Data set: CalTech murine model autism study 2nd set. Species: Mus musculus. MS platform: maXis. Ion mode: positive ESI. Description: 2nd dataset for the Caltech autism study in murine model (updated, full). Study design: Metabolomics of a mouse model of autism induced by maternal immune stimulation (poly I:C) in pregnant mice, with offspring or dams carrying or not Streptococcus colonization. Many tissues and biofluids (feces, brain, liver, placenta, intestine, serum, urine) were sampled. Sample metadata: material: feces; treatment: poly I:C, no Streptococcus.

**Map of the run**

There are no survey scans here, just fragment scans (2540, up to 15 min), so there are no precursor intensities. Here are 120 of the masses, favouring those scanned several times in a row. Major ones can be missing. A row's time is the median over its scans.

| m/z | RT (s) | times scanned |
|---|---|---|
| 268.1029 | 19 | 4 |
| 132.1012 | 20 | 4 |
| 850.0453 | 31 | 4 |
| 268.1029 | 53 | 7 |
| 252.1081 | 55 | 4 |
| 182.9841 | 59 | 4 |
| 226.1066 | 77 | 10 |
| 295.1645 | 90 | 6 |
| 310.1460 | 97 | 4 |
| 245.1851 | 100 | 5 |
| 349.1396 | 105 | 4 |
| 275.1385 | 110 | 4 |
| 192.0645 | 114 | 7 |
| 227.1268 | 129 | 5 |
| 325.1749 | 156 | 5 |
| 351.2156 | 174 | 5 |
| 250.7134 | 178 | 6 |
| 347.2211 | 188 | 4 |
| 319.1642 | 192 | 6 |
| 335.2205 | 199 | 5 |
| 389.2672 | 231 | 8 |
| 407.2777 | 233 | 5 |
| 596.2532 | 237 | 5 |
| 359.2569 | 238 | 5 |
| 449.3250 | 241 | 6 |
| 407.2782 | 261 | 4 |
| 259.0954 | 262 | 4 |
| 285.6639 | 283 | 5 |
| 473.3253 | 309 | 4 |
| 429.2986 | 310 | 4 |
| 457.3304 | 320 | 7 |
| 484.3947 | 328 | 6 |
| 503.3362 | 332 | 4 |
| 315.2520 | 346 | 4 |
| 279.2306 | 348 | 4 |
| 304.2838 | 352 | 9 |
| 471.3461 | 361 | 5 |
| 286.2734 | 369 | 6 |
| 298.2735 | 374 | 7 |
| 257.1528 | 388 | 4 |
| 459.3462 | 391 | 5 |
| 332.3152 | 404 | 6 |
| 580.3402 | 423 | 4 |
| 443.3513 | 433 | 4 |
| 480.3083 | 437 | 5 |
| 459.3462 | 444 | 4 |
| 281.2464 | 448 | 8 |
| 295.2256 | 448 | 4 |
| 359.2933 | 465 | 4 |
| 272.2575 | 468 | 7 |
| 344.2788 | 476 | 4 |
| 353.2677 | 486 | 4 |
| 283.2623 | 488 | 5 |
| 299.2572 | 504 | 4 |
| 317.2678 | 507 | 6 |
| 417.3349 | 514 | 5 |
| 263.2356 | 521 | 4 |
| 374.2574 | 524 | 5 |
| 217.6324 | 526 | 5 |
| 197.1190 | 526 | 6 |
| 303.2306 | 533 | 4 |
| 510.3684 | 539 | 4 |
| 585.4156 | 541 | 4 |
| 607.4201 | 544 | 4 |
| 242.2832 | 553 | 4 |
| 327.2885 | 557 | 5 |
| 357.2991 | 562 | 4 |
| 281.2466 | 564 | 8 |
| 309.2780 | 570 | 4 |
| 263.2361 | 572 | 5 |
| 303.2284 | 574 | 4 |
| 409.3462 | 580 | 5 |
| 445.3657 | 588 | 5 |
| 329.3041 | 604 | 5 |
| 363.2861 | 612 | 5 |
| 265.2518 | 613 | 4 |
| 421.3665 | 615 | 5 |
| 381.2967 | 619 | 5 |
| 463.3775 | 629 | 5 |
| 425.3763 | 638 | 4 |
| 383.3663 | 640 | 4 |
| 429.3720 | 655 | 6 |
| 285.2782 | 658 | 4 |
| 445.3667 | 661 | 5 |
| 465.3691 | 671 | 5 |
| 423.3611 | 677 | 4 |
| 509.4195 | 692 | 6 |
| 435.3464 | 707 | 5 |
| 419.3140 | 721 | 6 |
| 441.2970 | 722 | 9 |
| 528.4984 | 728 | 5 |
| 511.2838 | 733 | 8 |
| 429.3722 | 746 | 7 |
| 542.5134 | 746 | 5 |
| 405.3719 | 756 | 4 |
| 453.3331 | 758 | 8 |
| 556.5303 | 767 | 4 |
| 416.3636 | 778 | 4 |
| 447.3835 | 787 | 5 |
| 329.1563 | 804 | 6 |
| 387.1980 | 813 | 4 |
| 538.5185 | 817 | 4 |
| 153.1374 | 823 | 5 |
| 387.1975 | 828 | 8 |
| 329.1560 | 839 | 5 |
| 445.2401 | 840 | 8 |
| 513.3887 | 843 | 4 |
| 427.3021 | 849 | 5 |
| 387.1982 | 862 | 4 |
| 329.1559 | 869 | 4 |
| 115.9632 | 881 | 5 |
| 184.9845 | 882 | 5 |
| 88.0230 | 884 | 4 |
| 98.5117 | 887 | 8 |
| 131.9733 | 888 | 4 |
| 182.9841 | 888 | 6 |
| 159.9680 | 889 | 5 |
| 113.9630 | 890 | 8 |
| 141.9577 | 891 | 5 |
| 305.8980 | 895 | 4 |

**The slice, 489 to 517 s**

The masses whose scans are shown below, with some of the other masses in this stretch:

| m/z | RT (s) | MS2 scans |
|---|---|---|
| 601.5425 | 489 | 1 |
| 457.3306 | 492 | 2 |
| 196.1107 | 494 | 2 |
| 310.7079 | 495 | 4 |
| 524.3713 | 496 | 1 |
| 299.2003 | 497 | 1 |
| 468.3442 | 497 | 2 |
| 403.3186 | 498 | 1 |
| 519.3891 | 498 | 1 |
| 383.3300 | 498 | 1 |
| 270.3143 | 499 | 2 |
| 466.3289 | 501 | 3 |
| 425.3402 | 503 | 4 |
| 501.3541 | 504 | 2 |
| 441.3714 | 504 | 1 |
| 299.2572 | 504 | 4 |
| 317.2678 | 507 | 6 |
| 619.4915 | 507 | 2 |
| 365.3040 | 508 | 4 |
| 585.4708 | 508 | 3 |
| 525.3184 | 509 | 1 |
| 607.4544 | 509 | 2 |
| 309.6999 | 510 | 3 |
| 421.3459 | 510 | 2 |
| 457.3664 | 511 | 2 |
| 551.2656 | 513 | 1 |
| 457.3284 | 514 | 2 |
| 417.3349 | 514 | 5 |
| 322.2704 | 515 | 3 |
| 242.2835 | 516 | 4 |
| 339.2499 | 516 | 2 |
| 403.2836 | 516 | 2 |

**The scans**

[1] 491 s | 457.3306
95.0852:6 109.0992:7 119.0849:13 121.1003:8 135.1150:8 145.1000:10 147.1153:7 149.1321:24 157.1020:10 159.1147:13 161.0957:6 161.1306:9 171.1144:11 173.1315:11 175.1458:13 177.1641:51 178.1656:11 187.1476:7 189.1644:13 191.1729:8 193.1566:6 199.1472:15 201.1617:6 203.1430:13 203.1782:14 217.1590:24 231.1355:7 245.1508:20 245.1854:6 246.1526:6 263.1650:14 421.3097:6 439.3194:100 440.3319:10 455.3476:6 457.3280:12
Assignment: The ion is C29H45O4+. A better scan would help confirm this.
Annotated peaks: m/z 457.3280 C29H45O4+ (precursor); m/z 439.3194 C29H43O3+ (loss of H2O); m/z 421.3097 C29H41O2+ (loss of 2 H2O); m/z 203.1782 C15H23+; m/z 203.1430 C14H19O+; m/z 199.1472 C15H19+; m/z 187.1476 C14H19+; m/z 173.1315 C13H17+; m/z 161.0957 C11H13O+; m/z 149.1321 C11H17+; m/z 147.1153 C11H15+; m/z 145.1000 C11H13+; m/z 121.1003 C9H13+; m/z 119.0849 C9H11+; m/z 95.0852 C7H11+
Possible structures for C29H44O4 [M+H]+ (probability): CC(C)=CCCC1=C2C(CC3(C)C2CC(O)C2C4(C)CCC(O)C(C)C4CCC23C)OC1=O, p=9%; CC1C(O)CCC2(C)C1CCC1(C)C2C(=O)C=C2C3CC(C)(C(=O)O)CCC3(C)CCC21C, p=7%; something else, p=84%

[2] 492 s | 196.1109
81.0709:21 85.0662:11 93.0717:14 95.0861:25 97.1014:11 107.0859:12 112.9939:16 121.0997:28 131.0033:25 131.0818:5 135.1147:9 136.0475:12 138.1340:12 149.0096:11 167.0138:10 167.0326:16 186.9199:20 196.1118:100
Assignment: Best ion formula, uncertain: C14H14N+. Possibly formed in the source.

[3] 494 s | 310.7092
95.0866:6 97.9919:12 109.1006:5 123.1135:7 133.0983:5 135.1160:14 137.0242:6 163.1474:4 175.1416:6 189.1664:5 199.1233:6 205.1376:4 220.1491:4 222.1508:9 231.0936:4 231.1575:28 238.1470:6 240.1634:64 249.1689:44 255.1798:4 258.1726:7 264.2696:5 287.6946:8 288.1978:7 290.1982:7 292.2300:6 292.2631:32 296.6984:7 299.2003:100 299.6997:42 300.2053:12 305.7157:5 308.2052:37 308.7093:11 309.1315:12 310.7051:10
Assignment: By mass alone: 109.1006 C8H13+.

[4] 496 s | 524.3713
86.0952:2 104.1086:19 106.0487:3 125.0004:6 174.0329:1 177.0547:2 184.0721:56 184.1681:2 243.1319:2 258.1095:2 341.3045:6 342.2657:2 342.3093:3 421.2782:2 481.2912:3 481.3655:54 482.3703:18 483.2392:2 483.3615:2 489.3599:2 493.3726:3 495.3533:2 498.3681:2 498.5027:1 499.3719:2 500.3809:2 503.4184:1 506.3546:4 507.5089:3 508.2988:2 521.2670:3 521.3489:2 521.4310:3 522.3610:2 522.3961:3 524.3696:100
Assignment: The ion is C26H55NO7P+.

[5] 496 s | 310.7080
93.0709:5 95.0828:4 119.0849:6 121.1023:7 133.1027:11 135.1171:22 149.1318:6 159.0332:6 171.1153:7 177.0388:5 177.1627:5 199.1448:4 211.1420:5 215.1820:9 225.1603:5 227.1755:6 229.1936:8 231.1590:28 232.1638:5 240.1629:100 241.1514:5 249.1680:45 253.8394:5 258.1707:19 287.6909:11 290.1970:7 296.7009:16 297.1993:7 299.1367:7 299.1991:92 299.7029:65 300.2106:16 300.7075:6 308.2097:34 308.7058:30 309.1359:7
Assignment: Unknown.

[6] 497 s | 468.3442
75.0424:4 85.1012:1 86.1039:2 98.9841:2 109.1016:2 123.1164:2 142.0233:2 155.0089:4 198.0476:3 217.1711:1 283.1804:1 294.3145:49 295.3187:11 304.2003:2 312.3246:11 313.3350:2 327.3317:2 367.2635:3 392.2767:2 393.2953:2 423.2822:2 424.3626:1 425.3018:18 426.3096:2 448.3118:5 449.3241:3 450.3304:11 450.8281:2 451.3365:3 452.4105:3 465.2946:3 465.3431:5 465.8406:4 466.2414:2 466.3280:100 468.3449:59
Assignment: The ion is C23H51NO6P+.

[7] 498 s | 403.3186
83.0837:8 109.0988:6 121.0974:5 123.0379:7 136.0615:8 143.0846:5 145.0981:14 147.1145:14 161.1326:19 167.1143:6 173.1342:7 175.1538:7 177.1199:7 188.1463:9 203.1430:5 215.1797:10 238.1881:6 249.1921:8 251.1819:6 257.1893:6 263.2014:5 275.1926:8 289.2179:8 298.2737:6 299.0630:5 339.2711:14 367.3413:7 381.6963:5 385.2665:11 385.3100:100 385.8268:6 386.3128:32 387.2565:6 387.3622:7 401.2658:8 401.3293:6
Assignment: Best ion formula, uncertain: C26H43O3+.

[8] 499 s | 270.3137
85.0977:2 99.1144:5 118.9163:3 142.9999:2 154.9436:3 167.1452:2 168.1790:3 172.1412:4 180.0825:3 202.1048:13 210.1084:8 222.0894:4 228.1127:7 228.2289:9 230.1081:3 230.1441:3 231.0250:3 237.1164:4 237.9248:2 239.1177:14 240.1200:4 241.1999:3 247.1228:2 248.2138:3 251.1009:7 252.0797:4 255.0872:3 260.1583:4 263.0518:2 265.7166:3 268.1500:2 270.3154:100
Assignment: Best ion formula, uncertain: C18H40N+. A better scan would help confirm this.

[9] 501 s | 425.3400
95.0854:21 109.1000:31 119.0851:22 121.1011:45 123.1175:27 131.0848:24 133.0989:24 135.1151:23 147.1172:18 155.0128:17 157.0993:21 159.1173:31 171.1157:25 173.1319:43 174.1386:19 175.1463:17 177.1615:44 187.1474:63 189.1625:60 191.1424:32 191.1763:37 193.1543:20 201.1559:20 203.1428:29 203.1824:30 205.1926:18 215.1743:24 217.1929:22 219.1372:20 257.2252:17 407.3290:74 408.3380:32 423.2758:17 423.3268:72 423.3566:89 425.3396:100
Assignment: Best ion formula, uncertain: C29H45O2+.

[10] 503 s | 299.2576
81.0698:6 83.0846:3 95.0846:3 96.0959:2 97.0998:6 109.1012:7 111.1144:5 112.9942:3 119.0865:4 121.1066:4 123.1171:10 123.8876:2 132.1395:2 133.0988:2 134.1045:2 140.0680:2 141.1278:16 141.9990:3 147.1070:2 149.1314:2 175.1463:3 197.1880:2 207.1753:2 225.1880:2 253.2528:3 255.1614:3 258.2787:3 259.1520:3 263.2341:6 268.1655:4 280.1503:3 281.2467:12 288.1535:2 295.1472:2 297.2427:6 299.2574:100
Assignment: The ion is C18H35O3+.

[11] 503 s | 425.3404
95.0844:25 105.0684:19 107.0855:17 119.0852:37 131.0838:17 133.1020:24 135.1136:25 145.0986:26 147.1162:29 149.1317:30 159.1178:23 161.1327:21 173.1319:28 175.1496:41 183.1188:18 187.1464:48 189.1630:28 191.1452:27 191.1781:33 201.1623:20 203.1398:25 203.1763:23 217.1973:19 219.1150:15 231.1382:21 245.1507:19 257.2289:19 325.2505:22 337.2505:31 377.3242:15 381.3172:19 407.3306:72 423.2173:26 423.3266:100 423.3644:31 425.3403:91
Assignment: The ion is C29H45O2+.

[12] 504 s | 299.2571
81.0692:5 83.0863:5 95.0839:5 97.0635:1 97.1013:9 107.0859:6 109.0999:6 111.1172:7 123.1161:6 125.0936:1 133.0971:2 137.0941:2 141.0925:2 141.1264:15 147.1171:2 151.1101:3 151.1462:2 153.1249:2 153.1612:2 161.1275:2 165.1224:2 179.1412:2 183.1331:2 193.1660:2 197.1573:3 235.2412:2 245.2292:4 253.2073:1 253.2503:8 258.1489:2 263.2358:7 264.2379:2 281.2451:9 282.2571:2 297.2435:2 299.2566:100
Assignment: Likely formula C18H34O3 ([M+H]+, ion C18H35O3+).
Annotated peaks: m/z 299.2566 C18H35O3+ (precursor); m/z 281.2451 C18H33O2+ (loss of H2O); m/z 263.2358 C18H31O+ (loss of 2 H2O); m/z 253.2503 C17H33O+ (loss of CH2O2); m/z 235.2412 C17H31+ (loss of CH2O2 + H2O); m/z 151.1101 C10H15O+; m/z 147.1171 C11H15+; m/z 141.1264 C9H17O+; m/z 123.1161 C9H15+; m/z 111.1172 C8H15+; m/z 109.0999 C8H13+; m/z 107.0859 C8H11+; m/z 97.1013 C7H13+; m/z 97.0635 C6H9O+; m/z 81.0692 C6H9+
Possible structures for C18H34O3 [M+H]+ (probability): 10-Oxooctadecanoic acid, CCCCCCCCC(=O)CCCCCCCCC(=O)O, p=26%; FA 18:1+1O, CCCCCCCCC1OC1CCCCCCCC(=O)O, p=5%; something else, p=69%

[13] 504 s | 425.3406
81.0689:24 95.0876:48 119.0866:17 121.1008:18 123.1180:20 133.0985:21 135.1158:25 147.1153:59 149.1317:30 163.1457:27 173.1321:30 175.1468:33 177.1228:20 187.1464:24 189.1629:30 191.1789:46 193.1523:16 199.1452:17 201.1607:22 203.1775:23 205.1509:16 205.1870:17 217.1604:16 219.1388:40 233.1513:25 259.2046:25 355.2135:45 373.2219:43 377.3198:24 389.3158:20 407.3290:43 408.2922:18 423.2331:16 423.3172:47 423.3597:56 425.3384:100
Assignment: The ion is C29H45O2+.

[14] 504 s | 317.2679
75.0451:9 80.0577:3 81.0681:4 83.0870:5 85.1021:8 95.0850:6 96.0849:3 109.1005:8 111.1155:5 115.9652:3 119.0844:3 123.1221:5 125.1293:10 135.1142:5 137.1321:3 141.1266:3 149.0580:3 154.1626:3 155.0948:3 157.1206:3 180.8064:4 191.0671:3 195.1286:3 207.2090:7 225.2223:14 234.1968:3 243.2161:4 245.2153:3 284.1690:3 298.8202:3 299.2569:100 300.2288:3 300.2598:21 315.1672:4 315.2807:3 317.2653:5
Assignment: Tentatively the lipid MG 15:0 (C18H36O4, [M+H]+).
Annotated peaks: m/z 317.2653 C18H37O4+ (precursor); m/z 299.2569 C18H35O3+ (loss of H2O); m/z 207.2090 C15H27+; m/z 111.1155 C8H15+; m/z 109.1005 C8H13+; m/z 95.0850 C7H11+

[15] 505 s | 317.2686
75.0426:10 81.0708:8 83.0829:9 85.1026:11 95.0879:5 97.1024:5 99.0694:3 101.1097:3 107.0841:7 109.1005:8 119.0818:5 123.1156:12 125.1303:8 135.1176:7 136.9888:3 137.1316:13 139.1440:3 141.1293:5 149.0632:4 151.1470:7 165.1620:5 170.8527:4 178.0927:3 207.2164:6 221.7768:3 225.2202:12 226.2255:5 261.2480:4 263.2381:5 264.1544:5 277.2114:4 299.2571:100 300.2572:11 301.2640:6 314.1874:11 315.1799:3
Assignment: Tentatively the lipid MG 15:0 (C18H36O4, [M+H]+).
Annotated peaks: m/z 299.2571 C18H35O3+ (loss of H2O); m/z 225.2202 C15H29O+ (loss of C3H8O3); m/z 165.1620 C12H21+; m/z 151.1470 C11H19+; m/z 137.1316 C10H17+; m/z 123.1156 C9H15+; m/z 109.1005 C8H13+; m/z 107.0841 C8H11+

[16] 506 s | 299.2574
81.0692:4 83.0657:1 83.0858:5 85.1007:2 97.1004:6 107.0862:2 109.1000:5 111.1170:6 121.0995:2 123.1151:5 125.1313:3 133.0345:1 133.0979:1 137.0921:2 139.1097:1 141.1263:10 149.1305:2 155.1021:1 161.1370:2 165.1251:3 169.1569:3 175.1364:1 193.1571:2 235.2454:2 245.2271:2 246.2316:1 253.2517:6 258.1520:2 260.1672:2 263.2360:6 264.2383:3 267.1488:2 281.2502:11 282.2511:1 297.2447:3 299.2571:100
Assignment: The ion is C18H35O3+.

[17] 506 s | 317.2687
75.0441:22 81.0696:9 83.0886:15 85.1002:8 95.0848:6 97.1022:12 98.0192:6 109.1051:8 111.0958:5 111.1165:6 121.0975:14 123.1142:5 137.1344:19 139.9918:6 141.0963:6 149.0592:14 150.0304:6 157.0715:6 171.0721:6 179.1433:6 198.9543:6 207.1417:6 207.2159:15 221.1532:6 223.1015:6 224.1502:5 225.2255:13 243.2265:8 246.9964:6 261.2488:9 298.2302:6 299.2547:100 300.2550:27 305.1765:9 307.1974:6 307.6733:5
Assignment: The ion is C18H37O4+.

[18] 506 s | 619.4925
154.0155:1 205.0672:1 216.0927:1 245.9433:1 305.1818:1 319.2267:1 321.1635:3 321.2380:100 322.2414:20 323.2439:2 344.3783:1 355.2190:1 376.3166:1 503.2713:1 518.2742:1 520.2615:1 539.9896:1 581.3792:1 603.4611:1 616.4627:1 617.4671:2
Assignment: Appears at about the same time as scan 12, and together they fit one molecule, C18H34O3, as [M+H]+ there and [2M+Na]+ here. That would make the ion C36H68NaO6+.
Annotated peaks: m/z 321.2380 C18H34NaO3+

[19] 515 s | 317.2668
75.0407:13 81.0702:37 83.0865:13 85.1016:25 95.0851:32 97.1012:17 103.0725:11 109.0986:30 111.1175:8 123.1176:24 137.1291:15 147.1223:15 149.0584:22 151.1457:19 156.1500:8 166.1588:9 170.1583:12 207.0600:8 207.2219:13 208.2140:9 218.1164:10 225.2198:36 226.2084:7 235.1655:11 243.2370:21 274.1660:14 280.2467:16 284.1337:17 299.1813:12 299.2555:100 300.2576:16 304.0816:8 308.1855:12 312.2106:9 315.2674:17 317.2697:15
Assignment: Tentatively the lipid MG 15:0 (C18H36O4, [M+H]+).

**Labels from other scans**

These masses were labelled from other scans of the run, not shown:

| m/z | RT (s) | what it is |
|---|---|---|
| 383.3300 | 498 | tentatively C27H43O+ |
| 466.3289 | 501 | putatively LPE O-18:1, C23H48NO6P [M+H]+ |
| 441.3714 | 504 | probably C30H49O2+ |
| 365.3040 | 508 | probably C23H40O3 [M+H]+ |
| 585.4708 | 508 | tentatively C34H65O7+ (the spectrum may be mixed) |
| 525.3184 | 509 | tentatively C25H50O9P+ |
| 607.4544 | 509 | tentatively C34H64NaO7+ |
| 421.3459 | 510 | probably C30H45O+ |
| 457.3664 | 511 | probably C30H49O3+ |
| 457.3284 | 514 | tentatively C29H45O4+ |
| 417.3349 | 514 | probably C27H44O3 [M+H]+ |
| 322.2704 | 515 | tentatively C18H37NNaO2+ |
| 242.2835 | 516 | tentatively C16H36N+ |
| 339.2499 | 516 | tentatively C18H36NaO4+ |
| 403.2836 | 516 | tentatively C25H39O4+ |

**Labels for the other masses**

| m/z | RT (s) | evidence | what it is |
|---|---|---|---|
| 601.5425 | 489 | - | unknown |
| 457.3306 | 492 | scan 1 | probably C29H45O4+ |
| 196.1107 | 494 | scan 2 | tentatively C14H14N+ |
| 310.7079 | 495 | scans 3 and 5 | unknown |
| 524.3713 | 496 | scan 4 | probably C26H55NO7P+ |
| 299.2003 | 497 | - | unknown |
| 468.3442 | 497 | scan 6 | probably C23H51NO6P+ |
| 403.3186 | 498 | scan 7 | tentatively C26H43O3+ |
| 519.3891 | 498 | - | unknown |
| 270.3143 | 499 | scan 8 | tentatively C18H40N+ |
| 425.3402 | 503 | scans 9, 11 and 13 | tentatively C29H45O2+ |
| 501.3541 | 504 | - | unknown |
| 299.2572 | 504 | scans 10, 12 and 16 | probably C18H34O3 [M+H]+ |
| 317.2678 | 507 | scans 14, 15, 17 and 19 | tentatively MG 15:0, C18H36O4 [M+H]+ |
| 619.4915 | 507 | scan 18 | tentatively C36H68NaO6+ |
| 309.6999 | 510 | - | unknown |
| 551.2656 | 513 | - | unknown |